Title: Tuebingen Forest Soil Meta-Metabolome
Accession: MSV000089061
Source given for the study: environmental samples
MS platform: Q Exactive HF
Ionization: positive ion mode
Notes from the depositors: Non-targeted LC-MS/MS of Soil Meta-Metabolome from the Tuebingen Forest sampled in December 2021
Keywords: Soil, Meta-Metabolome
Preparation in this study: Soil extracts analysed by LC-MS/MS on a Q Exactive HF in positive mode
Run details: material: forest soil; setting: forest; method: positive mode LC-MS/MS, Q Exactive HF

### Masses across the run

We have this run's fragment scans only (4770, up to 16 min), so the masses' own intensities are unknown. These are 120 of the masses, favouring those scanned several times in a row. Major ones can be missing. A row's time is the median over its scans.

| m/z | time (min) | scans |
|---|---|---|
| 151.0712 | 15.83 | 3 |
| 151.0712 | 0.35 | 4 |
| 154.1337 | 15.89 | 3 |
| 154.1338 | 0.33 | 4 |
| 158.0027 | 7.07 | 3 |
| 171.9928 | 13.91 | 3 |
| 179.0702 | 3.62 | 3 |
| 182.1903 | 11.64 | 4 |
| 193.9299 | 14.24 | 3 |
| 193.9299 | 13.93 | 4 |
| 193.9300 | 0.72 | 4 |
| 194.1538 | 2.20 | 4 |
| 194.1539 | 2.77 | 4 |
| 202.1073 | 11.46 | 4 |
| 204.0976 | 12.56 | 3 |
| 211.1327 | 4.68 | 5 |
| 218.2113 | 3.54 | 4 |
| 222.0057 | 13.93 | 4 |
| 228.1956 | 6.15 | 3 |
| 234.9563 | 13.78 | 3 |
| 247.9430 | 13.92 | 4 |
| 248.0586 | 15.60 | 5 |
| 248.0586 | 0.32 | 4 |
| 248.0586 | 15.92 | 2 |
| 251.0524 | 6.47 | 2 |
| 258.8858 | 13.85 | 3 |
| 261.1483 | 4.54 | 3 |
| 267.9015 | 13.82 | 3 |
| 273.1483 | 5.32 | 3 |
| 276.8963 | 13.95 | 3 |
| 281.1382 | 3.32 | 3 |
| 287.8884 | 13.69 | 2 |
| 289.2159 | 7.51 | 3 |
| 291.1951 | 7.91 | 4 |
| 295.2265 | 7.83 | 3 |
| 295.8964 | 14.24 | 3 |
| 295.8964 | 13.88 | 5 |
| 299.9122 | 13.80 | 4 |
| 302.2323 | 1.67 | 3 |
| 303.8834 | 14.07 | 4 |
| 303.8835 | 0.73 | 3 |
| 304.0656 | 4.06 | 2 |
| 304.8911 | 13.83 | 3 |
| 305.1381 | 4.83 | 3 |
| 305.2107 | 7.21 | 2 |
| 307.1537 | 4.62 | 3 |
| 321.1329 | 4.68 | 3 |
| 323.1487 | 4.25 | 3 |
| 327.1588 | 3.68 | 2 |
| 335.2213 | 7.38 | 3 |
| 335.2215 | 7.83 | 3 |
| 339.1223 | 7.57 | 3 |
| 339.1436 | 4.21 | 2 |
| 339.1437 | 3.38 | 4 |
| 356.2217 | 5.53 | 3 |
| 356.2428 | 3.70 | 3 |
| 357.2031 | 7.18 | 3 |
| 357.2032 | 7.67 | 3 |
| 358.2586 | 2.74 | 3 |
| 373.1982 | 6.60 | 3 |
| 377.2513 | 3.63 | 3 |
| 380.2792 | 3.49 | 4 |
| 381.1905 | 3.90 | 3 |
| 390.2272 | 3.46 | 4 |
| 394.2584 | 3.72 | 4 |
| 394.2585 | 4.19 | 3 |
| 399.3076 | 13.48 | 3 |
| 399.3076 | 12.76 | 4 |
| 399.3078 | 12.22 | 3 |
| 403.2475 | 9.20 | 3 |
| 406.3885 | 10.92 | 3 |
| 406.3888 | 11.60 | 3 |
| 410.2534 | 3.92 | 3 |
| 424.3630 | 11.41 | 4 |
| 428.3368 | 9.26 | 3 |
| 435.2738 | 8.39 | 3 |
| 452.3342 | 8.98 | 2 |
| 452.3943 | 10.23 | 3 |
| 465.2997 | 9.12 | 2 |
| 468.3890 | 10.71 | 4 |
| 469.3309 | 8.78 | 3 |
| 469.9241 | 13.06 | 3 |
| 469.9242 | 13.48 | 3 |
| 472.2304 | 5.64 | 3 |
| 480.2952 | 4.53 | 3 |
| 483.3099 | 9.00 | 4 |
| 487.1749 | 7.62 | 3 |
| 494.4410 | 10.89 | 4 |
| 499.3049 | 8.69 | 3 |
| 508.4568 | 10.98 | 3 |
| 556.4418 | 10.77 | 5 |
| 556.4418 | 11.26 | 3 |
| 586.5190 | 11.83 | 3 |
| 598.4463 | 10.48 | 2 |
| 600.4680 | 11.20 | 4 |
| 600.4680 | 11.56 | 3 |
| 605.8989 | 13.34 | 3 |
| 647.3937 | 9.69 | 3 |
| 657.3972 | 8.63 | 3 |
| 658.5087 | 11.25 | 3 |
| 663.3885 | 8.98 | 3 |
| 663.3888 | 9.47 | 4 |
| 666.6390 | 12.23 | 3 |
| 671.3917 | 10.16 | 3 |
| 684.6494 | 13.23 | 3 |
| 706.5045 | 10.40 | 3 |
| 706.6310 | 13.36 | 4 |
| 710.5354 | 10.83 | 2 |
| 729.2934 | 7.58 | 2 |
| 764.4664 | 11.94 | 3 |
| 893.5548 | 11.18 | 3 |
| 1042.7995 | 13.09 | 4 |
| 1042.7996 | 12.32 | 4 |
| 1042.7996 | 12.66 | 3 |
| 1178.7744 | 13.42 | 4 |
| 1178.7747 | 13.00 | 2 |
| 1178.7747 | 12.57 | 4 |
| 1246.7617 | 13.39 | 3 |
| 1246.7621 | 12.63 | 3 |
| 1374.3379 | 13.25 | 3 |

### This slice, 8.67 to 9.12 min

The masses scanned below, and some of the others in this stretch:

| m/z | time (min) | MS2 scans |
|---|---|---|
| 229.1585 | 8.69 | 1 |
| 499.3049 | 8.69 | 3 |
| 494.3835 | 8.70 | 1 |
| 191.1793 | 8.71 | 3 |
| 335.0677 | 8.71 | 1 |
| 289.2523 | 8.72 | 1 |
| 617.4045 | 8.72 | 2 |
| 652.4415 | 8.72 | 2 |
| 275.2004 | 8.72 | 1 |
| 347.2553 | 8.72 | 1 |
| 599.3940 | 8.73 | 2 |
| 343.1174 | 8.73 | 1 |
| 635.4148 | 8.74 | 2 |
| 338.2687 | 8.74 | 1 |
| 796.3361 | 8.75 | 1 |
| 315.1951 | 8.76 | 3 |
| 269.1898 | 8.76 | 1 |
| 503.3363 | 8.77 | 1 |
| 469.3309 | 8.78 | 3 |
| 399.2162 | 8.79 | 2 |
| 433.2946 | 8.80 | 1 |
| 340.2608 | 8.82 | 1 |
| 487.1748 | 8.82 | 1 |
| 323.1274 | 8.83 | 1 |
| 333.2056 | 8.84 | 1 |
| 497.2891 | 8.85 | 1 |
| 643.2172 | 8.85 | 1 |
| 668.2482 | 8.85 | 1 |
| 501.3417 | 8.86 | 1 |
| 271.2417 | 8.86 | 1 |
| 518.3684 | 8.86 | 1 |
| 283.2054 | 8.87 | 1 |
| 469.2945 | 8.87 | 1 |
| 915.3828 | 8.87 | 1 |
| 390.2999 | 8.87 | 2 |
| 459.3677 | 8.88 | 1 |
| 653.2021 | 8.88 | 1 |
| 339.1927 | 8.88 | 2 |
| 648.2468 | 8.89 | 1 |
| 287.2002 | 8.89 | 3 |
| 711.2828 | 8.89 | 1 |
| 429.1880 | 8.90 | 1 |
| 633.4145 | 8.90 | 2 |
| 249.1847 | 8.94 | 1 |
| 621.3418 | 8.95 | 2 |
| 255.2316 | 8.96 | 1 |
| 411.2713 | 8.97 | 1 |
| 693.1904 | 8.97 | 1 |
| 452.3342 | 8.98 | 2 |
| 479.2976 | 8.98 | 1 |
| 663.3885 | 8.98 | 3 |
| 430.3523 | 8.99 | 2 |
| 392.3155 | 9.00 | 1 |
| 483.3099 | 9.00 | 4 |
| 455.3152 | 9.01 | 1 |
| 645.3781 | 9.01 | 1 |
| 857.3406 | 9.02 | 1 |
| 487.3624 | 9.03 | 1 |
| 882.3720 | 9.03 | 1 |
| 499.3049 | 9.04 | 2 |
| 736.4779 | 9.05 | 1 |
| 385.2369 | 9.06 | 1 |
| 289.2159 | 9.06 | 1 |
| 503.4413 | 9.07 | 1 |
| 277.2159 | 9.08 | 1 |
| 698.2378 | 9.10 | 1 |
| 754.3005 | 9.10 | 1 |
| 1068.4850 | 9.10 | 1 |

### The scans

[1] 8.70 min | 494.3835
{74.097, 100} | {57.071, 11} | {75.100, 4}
Composition C29H52NO5+; not identified further. Confidence 0.97.
Annotated peaks: 57.071 C4H9+

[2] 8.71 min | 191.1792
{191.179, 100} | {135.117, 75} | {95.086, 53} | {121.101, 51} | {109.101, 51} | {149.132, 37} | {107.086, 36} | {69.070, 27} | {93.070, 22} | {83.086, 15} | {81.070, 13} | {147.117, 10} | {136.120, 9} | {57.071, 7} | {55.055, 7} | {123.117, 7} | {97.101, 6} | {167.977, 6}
Composition C14H23+; not identified further. Confidence 1.00.
Annotated peaks: 191.179 C14H23+ precursor | 149.132 C11H17+ loss of C3H6 | 123.117 C9H15+ loss of C5H8 | 109.101 C8H13+ loss of C6H10 | 107.086 C8H11+ loss of C6H12 | 97.101 C7H13+ loss of C7H10 | 95.086 C7H11+ loss of C7H12 | 93.070 C7H9+ loss of C7H14 | 83.086 C6H11+ | 81.070 C6H9+ | 69.070 C5H9+ | 57.071 C4H9+ | 55.055 C4H7+

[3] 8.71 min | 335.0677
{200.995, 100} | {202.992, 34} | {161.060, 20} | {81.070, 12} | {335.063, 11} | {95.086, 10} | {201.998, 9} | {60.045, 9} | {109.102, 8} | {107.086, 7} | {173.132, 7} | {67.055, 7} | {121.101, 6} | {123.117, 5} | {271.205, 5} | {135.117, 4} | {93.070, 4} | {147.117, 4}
Ion formula probably C17H16ClO5+. Confidence 0.60.
Annotated peaks: 200.995 C8H6ClO4+ | 161.060 C10H9O2+ | 107.086 C8H11+ | 95.086 C7H11+ | 93.070 C7H9+ | 81.070 C6H9+ | 67.055 C5H7+

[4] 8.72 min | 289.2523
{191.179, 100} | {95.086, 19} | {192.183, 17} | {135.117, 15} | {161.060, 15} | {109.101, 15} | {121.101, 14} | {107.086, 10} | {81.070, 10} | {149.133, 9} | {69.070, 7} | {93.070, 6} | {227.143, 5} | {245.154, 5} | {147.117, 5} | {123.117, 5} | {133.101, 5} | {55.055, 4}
Composition C20H33O+; not identified further. Confidence 1.00.
Annotated peaks: 191.179 C14H23+ loss of C6H10O | 149.133 C11H17+ | 123.117 C9H15+ | 109.101 C8H13+ | 107.086 C8H11+ | 95.086 C7H11+ | 93.070 C7H9+ | 81.070 C6H9+ | 69.070 C5H9+ | 55.055 C4H7+

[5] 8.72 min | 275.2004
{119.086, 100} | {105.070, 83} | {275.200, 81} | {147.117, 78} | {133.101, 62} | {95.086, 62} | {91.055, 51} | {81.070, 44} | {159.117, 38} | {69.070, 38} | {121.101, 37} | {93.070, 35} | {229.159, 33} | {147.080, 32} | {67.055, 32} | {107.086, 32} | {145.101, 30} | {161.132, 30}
Composition C18H27O2+; not identified further. Confidence 1.00.
Annotated peaks: 275.200 C18H27O2+ precursor | 229.159 C16H21O+ loss of C2H6O | 161.132 C12H17+ | 147.080 C10H11O+ | 119.086 C9H11+ | 107.086 C8H11+ | 105.070 C8H9+ | 95.086 C7H11+ | 93.070 C7H9+ | 91.055 C7H7+ | 81.070 C6H9+ | 69.070 C5H9+ | 67.055 C5H7+

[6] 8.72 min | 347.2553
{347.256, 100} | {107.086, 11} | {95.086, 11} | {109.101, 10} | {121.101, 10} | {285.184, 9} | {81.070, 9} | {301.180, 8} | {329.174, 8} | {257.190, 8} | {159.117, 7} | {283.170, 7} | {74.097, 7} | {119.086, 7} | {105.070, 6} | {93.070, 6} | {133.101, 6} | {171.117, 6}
Ion formula probably C20H36NaO3+. This ion alone may not settle the call. Confidence 0.58.
Annotated peaks: 347.256 C20H36NaO3+ precursor | 119.086 C9H11+ | 109.101 C8H13+ | 107.086 C8H11+ | 105.070 C8H9+ | 95.086 C7H11+ | 93.070 C7H9+ | 81.070 C6H9+

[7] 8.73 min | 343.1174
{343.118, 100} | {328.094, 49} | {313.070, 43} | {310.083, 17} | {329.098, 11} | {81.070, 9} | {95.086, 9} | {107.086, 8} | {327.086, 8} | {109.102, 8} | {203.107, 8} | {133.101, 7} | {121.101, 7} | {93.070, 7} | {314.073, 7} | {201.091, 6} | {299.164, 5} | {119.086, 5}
Ion C19H19O6+, likely [M+H]+ of C19H18O6; structure open. Confidence 0.97.
Annotated peaks: 343.118 C19H19O6+ precursor | 328.094 C18H16O6+• | 327.086 C18H15O6+ loss of CH4 | 313.070 C17H13O6+ loss of C2H6 | 203.107 C13H15O2+ | 201.091 C13H13O2+ | 119.086 C9H11+ | 109.102 C8H13+ | 107.086 C8H11+ | 95.086 C7H11+ | 93.070 C7H9+ | 81.070 C6H9+

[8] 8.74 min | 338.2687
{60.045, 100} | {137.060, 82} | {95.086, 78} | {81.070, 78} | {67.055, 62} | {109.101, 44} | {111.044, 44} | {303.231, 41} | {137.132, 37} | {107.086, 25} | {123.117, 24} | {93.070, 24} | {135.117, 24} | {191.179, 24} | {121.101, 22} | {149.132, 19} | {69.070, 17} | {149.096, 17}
Composition C20H36NO3+; not identified further. A better scan would help confirm this. Confidence 0.98.
Annotated peaks: 303.231 C20H31O2+ loss of H2O + NH3 | 191.179 C14H23+ | 149.132 C11H17+ | 137.132 C10H17+ | 137.060 C8H9O2+ | 123.117 C9H15+ | 111.044 C6H7O2+ | 109.101 C8H13+ | 107.086 C8H11+ | 95.086 C7H11+ | 93.070 C7H9+ | 81.070 C6H9+ | 69.070 C5H9+ | 67.055 C5H7+

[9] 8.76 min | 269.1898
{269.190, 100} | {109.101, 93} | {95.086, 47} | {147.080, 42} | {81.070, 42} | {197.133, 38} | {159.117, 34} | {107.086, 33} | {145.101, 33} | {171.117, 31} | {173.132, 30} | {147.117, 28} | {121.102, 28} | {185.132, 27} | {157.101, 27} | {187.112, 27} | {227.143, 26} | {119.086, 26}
Composition C19H25O+; not identified further. Confidence 1.00.
Annotated peaks: 269.190 C19H25O+ precursor | 227.143 C16H19O+ loss of C3H6 | 197.133 C15H17+ loss of C4H8O | 187.112 C13H15O+ loss of C6H10 | 185.132 C14H17+ loss of C5H8O | 157.101 C12H13+ | 147.080 C10H11O+ | 119.086 C9H11+ | 109.101 C8H13+ | 107.086 C8H11+ | 95.086 C7H11+ | 81.070 C6H9+

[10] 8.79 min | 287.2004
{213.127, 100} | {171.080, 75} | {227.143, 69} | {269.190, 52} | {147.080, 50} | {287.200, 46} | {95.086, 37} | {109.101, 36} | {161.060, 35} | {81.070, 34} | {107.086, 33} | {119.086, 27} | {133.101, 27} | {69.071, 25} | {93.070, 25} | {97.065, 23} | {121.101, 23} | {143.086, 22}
Composition C19H27O2+; not identified further. Confidence 1.00.
Annotated peaks: 287.200 C19H27O2+ precursor | 269.190 C19H25O+ loss of H2O | 227.143 C16H19O+ loss of C3H8O | 213.127 C15H17O+ loss of C4H10O | 171.080 C12H11O+ | 161.060 C10H9O2+ | 147.080 C10H11O+ | 143.086 C11H11+ | 119.086 C9H11+ | 109.101 C8H13+ | 107.086 C8H11+ | 97.065 C6H9O+ | 95.086 C7H11+ | 93.070 C7H9+ | 81.070 C6H9+ | 69.071 C5H9+

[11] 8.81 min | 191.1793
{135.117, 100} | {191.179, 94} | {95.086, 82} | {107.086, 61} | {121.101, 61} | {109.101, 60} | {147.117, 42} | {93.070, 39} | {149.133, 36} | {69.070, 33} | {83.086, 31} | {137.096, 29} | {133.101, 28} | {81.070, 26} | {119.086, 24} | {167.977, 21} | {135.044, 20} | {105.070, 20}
Composition C14H23+; not identified further. Confidence 1.00.
Annotated peaks: 191.179 C14H23+ precursor | 149.133 C11H17+ loss of C3H6 | 119.086 C9H11+ loss of C5H12 | 109.101 C8H13+ loss of C6H10 | 107.086 C8H11+ loss of C6H12 | 105.070 C8H9+ loss of C6H14 | 95.086 C7H11+ loss of C7H12 | 93.070 C7H9+ loss of C7H14 | 83.086 C6H11+ | 81.070 C6H9+ | 69.070 C5H9+

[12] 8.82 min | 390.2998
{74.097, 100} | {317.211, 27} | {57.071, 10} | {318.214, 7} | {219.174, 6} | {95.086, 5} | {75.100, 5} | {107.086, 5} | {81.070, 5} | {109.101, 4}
Composition C24H40NO3+; not identified further. Confidence 0.99.
Annotated peaks: 317.211 C20H29O3+ loss of C4H11N | 219.174 C15H23O+ | 109.101 C8H13+ | 107.086 C8H11+ | 95.086 C7H11+ | 81.070 C6H9+ | 57.071 C4H9+

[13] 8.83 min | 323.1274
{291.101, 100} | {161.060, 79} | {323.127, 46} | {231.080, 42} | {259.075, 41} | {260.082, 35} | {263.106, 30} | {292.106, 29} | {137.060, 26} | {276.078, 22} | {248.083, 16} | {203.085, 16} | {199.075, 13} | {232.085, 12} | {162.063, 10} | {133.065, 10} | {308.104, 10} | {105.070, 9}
Composition C20H19O4+; not identified further. Confidence 1.00.
Annotated peaks: 323.127 C20H19O4+ precursor | 291.101 C19H15O3+ loss of CH4O | 276.078 C18H12O3+• | 263.106 C18H15O2+ loss of C2H4O2 | 259.075 C18H11O2+ | 248.083 C17H12O2+• | 231.080 C17H11O+ loss of C3H8O3 | 203.085 C16H11+ | 199.075 C13H11O2+ | 161.060 C10H9O2+ | 137.060 C8H9O2+ | 133.065 C9H9O+ | 105.070 C8H9+

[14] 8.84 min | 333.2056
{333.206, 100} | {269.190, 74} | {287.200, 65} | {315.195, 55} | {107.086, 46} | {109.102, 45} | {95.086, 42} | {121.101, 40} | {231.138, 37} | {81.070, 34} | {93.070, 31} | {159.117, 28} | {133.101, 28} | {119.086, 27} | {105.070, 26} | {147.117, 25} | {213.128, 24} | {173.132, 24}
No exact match. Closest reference: 9-hydroxy-1,4a-dimethyl-7-propan-2-yl-2,3,4,9,10,10a-hexahydrophenanthrene-1-carboxylic acid, CC(C)c1ccc2c(c1)C(O)CC1C(C)(C(=O)O)CCCC21C ([M+H]+ 317.2111), shifted by +15.9949 (+O). That gives C20H28O4 ([M+H]+). Most simply an extra oxygen (hydroxylated or oxidized form), position undetermined. The scaffold is a hypothesis.
Annotated peaks: 333.206 C20H29O4+ precursor | 315.195 C20H27O3+ loss of H2O | 287.200 C19H27O2+ loss of CH2O2 | 269.190 C19H25O+ loss of CH2O2 + H2O | 231.138 C15H19O2+ | 213.128 C15H17O+ | 119.086 C9H11+ | 109.102 C8H13+ | 107.086 C8H11+ | 105.070 C8H9+ | 95.086 C7H11+ | 93.070 C7H9+ | 81.070 C6H9+

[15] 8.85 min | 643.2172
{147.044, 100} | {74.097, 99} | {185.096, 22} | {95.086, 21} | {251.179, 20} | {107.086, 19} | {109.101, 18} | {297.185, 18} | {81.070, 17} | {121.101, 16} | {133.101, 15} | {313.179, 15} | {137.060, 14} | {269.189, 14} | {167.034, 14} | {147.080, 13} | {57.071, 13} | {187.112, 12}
Fragments with one fitting formula: 167.034 C8H7O4+, 147.080 C10H11O+, 137.060 C8H9O2+, 109.101 C8H13+, 107.086 C8H11+, 95.086 C7H11+, 81.070 C6H9+.

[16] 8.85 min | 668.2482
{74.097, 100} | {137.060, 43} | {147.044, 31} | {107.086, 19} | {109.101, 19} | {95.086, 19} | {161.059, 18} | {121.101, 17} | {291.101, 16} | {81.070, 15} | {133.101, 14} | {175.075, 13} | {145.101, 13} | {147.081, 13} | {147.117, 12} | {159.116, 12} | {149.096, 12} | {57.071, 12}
Fragments with one fitting formula: 137.060 C8H9O2+, 109.101 C8H13+, 107.086 C8H11+, 95.086 C7H11+.

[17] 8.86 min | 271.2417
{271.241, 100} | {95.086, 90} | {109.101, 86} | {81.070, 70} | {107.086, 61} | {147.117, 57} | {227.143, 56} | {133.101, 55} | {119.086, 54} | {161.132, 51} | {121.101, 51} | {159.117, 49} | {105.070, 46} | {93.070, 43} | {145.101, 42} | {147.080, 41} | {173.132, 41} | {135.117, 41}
Composition C20H31+; not identified further. Confidence 1.00.
Annotated peaks: 271.241 C20H31+ precursor | 161.132 C12H17+ | 119.086 C9H11+ | 109.101 C8H13+ | 107.086 C8H11+ | 105.070 C8H9+ | 95.086 C7H11+ | 93.070 C7H9+ | 81.070 C6H9+

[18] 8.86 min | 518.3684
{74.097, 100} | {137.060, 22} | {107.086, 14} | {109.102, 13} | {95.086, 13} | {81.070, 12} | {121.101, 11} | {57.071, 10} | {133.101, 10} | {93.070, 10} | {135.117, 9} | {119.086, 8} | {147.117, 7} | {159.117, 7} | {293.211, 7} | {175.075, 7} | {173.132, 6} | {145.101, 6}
Fragments with one fitting formula: 119.086 C9H11+, 109.102 C8H13+, 107.086 C8H11+, 95.086 C7H11+, 93.070 C7H9+, 81.070 C6H9+.

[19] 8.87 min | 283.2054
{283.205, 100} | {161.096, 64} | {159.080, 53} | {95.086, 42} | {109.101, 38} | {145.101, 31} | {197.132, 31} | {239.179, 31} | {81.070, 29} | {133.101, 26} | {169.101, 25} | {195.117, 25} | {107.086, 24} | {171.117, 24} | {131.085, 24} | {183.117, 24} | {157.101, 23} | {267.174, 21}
Composition C20H27O+; not identified further. Confidence 1.00.
Annotated peaks: 283.205 C20H27O+ precursor | 267.174 C19H23O+ loss of CH4 | 239.179 C18H23+ loss of C2H4O | 197.132 C15H17+ loss of C5H10O | 195.117 C15H15+ loss of C5H12O | 183.117 C14H15+ | 169.101 C13H13+ | 161.096 C11H13O+ | 159.080 C11H11O+ | 157.101 C12H13+ | 109.101 C8H13+ | 107.086 C8H11+ | 95.086 C7H11+ | 81.070 C6H9+
Structure candidates for C20H26O [M+H]+, most likely first: 3,4-didehydroretinal, CC(C=CC=C(C)C=CC1=C(C)C=CCC1(C)C)=CC=O (0.12) | not listed (0.88)

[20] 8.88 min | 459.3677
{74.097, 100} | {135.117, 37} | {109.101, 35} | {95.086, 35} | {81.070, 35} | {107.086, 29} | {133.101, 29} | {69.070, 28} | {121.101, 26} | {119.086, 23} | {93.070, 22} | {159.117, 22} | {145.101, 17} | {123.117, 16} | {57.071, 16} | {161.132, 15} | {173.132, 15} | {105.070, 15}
Fragments with one fitting formula: 161.132 C12H17+, 123.117 C9H15+, 119.086 C9H11+, 109.101 C8H13+, 107.086 C8H11+, 105.070 C8H9+, 95.086 C7H11+, 93.070 C7H9+, 81.070 C6H9+.

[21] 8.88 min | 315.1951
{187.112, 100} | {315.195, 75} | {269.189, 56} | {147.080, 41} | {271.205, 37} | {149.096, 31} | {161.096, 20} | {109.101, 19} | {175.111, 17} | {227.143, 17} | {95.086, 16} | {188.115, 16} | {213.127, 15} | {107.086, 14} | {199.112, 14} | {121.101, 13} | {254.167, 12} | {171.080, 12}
Composition C20H27O3+; not identified further. Confidence 1.00.
Annotated peaks: 315.195 C20H27O3+ precursor | 271.205 C19H27O+ loss of CO2 | 269.189 C19H25O+ loss of CH2O2 | 254.167 C18H22O+• | 227.143 C16H19O+ loss of C4H8O2 | 213.127 C15H17O+ | 199.112 C14H15O+ | 187.112 C13H15O+ | 175.111 C12H15O+ | 171.080 C12H11O+ | 161.096 C11H13O+ | 147.080 C10H11O+ | 109.101 C8H13+ | 107.086 C8H11+ | 95.086 C7H11+

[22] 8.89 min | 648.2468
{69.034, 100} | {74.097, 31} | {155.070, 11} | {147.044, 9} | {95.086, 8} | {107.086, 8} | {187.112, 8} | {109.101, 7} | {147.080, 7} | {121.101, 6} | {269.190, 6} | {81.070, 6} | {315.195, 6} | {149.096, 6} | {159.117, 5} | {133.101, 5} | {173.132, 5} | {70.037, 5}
Fragments with one fitting formula: 155.070 C8H11O3+, 109.101 C8H13+, 107.086 C8H11+, 95.086 C7H11+.

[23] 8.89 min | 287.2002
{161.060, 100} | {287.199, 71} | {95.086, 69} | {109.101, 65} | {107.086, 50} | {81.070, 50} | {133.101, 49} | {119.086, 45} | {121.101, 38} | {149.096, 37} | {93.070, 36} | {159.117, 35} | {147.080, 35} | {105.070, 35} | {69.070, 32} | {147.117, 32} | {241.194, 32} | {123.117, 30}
Composition C19H27O2+; not identified further. Confidence 1.00.
Annotated peaks: 287.199 C19H27O2+ precursor | 241.194 C18H25+ loss of CH2O2 | 161.060 C10H9O2+ | 147.080 C10H11O+ | 123.117 C9H15+ | 119.086 C9H11+ | 109.101 C8H13+ | 107.086 C8H11+ | 105.070 C8H9+ | 95.086 C7H11+ | 93.070 C7H9+ | 81.070 C6H9+ | 69.070 C5H9+

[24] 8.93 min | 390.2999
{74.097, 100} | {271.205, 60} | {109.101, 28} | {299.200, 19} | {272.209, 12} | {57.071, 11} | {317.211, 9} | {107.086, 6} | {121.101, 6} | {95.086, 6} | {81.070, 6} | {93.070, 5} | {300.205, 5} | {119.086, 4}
Composition C24H40NO3+; not identified further. Confidence 0.99. Likely class: Prenol lipids.
Annotated peaks: 317.211 C20H29O3+ loss of C4H11N | 271.205 C19H27O+ | 119.086 C9H11+ | 109.101 C8H13+ | 107.086 C8H11+ | 95.086 C7H11+ | 93.070 C7H9+ | 81.070 C6H9+ | 57.071 C4H9+

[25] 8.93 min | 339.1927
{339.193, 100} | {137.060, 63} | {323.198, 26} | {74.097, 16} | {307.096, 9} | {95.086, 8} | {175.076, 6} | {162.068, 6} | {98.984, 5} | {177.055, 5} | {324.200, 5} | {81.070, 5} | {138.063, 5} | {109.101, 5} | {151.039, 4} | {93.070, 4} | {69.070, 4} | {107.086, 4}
Ion C20H28NaO3+, likely [M+Na]+ of C20H28O3; structure open. Confidence 0.94.
Annotated peaks: 339.193 C20H28NaO3+ precursor | 177.055 C10H9O3+ | 175.076 C11H11O2+ | 151.039 C8H7O3+ | 137.060 C8H9O2+ | 109.101 C8H13+ | 107.086 C8H11+ | 95.086 C7H11+ | 93.070 C7H9+ | 81.070 C6H9+ | 69.070 C5H9+
Structure candidates for C20H28O3 [M+Na]+, most likely first: CC(C)c1ccc2c(c1)C(O)CC1C(C)(C(=O)O)CCCC21C (0.07) | Pisiferic acid, CC(C)c1cc2c(cc1O)C1(C(=O)O)CCCC(C)(C)C1CC2 (0.04) | not listed (0.89)

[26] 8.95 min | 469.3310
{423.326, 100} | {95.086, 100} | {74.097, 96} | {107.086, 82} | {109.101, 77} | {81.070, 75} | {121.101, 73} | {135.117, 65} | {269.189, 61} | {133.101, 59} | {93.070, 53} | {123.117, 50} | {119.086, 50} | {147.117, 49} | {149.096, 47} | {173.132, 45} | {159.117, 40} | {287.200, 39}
Composition C30H45O4+; not identified further. May be an in-source fragment. Confidence 1.00.
Annotated peaks: 423.326 C29H43O2+ loss of CH2O2 | 287.200 C19H27O2+ | 269.189 C19H25O+ | 123.117 C9H15+ | 119.086 C9H11+ | 109.101 C8H13+ | 107.086 C8H11+ | 95.086 C7H11+ | 93.070 C7H9+ | 81.070 C6H9+

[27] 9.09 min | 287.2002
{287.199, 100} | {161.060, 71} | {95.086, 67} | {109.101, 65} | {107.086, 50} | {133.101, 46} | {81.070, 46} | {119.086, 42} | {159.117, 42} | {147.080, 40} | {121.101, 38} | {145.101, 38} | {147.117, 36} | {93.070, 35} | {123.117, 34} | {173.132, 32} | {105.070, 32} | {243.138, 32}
Composition C19H27O2+; not identified further. Confidence 1.00.
Annotated peaks: 287.199 C19H27O2+ precursor | 243.138 C16H19O2+ loss of C3H8 | 161.060 C10H9O2+ | 147.080 C10H11O+ | 123.117 C9H15+ | 119.086 C9H11+ | 109.101 C8H13+ | 107.086 C8H11+ | 105.070 C8H9+ | 95.086 C7H11+ | 93.070 C7H9+ | 81.070 C6H9+

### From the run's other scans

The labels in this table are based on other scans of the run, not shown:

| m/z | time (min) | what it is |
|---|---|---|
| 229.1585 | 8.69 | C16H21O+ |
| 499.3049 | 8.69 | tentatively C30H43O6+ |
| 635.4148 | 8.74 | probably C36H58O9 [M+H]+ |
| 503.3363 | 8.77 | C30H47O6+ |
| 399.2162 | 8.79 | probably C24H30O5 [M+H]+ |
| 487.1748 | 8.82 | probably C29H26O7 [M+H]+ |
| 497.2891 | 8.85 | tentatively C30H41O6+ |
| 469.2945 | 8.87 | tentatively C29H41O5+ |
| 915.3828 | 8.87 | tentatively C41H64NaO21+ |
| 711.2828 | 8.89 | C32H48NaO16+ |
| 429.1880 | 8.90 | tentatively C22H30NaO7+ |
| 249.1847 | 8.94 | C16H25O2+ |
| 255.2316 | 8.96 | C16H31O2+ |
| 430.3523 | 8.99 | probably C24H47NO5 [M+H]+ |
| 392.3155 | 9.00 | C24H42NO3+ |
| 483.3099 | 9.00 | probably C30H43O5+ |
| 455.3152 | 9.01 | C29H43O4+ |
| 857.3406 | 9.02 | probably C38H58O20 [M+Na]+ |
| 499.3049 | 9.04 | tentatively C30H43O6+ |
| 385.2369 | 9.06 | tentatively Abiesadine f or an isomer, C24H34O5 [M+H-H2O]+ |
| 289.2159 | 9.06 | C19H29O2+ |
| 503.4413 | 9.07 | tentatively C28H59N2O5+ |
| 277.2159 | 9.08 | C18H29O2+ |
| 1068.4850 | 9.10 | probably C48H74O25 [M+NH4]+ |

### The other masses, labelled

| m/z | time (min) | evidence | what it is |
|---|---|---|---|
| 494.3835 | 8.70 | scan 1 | C29H52NO5+ |
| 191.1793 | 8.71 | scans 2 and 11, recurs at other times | C14H23+ (perhaps background, or a peak's tail) |
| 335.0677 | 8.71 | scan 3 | tentatively C17H16ClO5+ |
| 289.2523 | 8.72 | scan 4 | C20H33O+ |
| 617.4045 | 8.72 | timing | probably [M+H-H2O]+ of the molecule that gives 635.4148 (C36H58O9) |
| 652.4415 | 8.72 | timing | probably [M+NH4]+ of the molecule that gives 635.4148 (C36H58O9) |
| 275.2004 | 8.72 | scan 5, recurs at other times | C18H27O2+ (perhaps background, or a peak's tail) |
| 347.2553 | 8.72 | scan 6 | tentatively C20H36NaO3+ |
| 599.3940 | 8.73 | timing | probably [M+H-2H2O]+ of the molecule that gives 635.4148 (C36H58O9) |
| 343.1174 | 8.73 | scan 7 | probably C19H18O6 [M+H]+ |
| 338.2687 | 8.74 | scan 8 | probably C20H36NO3+ |
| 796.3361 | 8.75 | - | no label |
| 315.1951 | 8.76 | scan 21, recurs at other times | C20H27O3+ (perhaps background, or a peak's tail) |
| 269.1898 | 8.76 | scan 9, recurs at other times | C19H25O+ (perhaps background, or a peak's tail) |
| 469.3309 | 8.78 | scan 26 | C30H45O4+ |
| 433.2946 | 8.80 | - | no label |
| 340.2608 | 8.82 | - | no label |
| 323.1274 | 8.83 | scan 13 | C20H19O4+ |
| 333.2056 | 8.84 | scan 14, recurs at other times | probably C20H28O4 [M+H]+ (perhaps background, or a peak's tail) |
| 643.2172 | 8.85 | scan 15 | no label |
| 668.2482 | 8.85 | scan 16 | no label |
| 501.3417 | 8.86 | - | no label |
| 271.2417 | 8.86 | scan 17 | C20H31+ |
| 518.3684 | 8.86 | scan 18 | no label |
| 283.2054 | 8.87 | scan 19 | C20H27O+ |
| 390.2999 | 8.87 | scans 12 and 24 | C24H40NO3+ |
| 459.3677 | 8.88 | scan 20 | no label |
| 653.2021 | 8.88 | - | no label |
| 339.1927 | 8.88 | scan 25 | probably C20H28O3 [M+Na]+ |
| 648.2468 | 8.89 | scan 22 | no label |
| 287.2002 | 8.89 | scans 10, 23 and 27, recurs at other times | C19H27O2+ (perhaps background, or a peak's tail) |
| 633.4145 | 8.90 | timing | probably [2M+H]+ of the molecule that gives 339.1927 (C20H28O3) |
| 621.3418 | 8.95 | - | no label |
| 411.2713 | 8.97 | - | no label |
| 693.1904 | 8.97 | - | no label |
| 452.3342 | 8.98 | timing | probably [M+Na]+ of the molecule that gives 430.3523 (C24H47NO5) |
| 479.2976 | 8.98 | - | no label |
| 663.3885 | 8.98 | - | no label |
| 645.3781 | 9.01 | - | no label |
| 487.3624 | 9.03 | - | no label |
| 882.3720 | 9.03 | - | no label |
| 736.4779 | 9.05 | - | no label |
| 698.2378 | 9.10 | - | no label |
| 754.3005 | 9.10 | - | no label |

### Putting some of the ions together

- At 8.74 min, 4 masses probably come from one molecule, C36H58O9: 635.4148 [M+H]+, 652.4415 [M+NH4]+, 617.4045 [M+H-H2O]+ and 599.3940 [M+H-2H2O]+.
- At 8.88 min, 2 masses probably come from one molecule, C20H28O3: 339.1927 [M+Na]+ and 633.4145 [2M+H]+.
- At 8.99 min, 2 masses probably come from one molecule, C24H47NO5: 430.3523 [M+H]+ and 452.3342 [M+Na]+.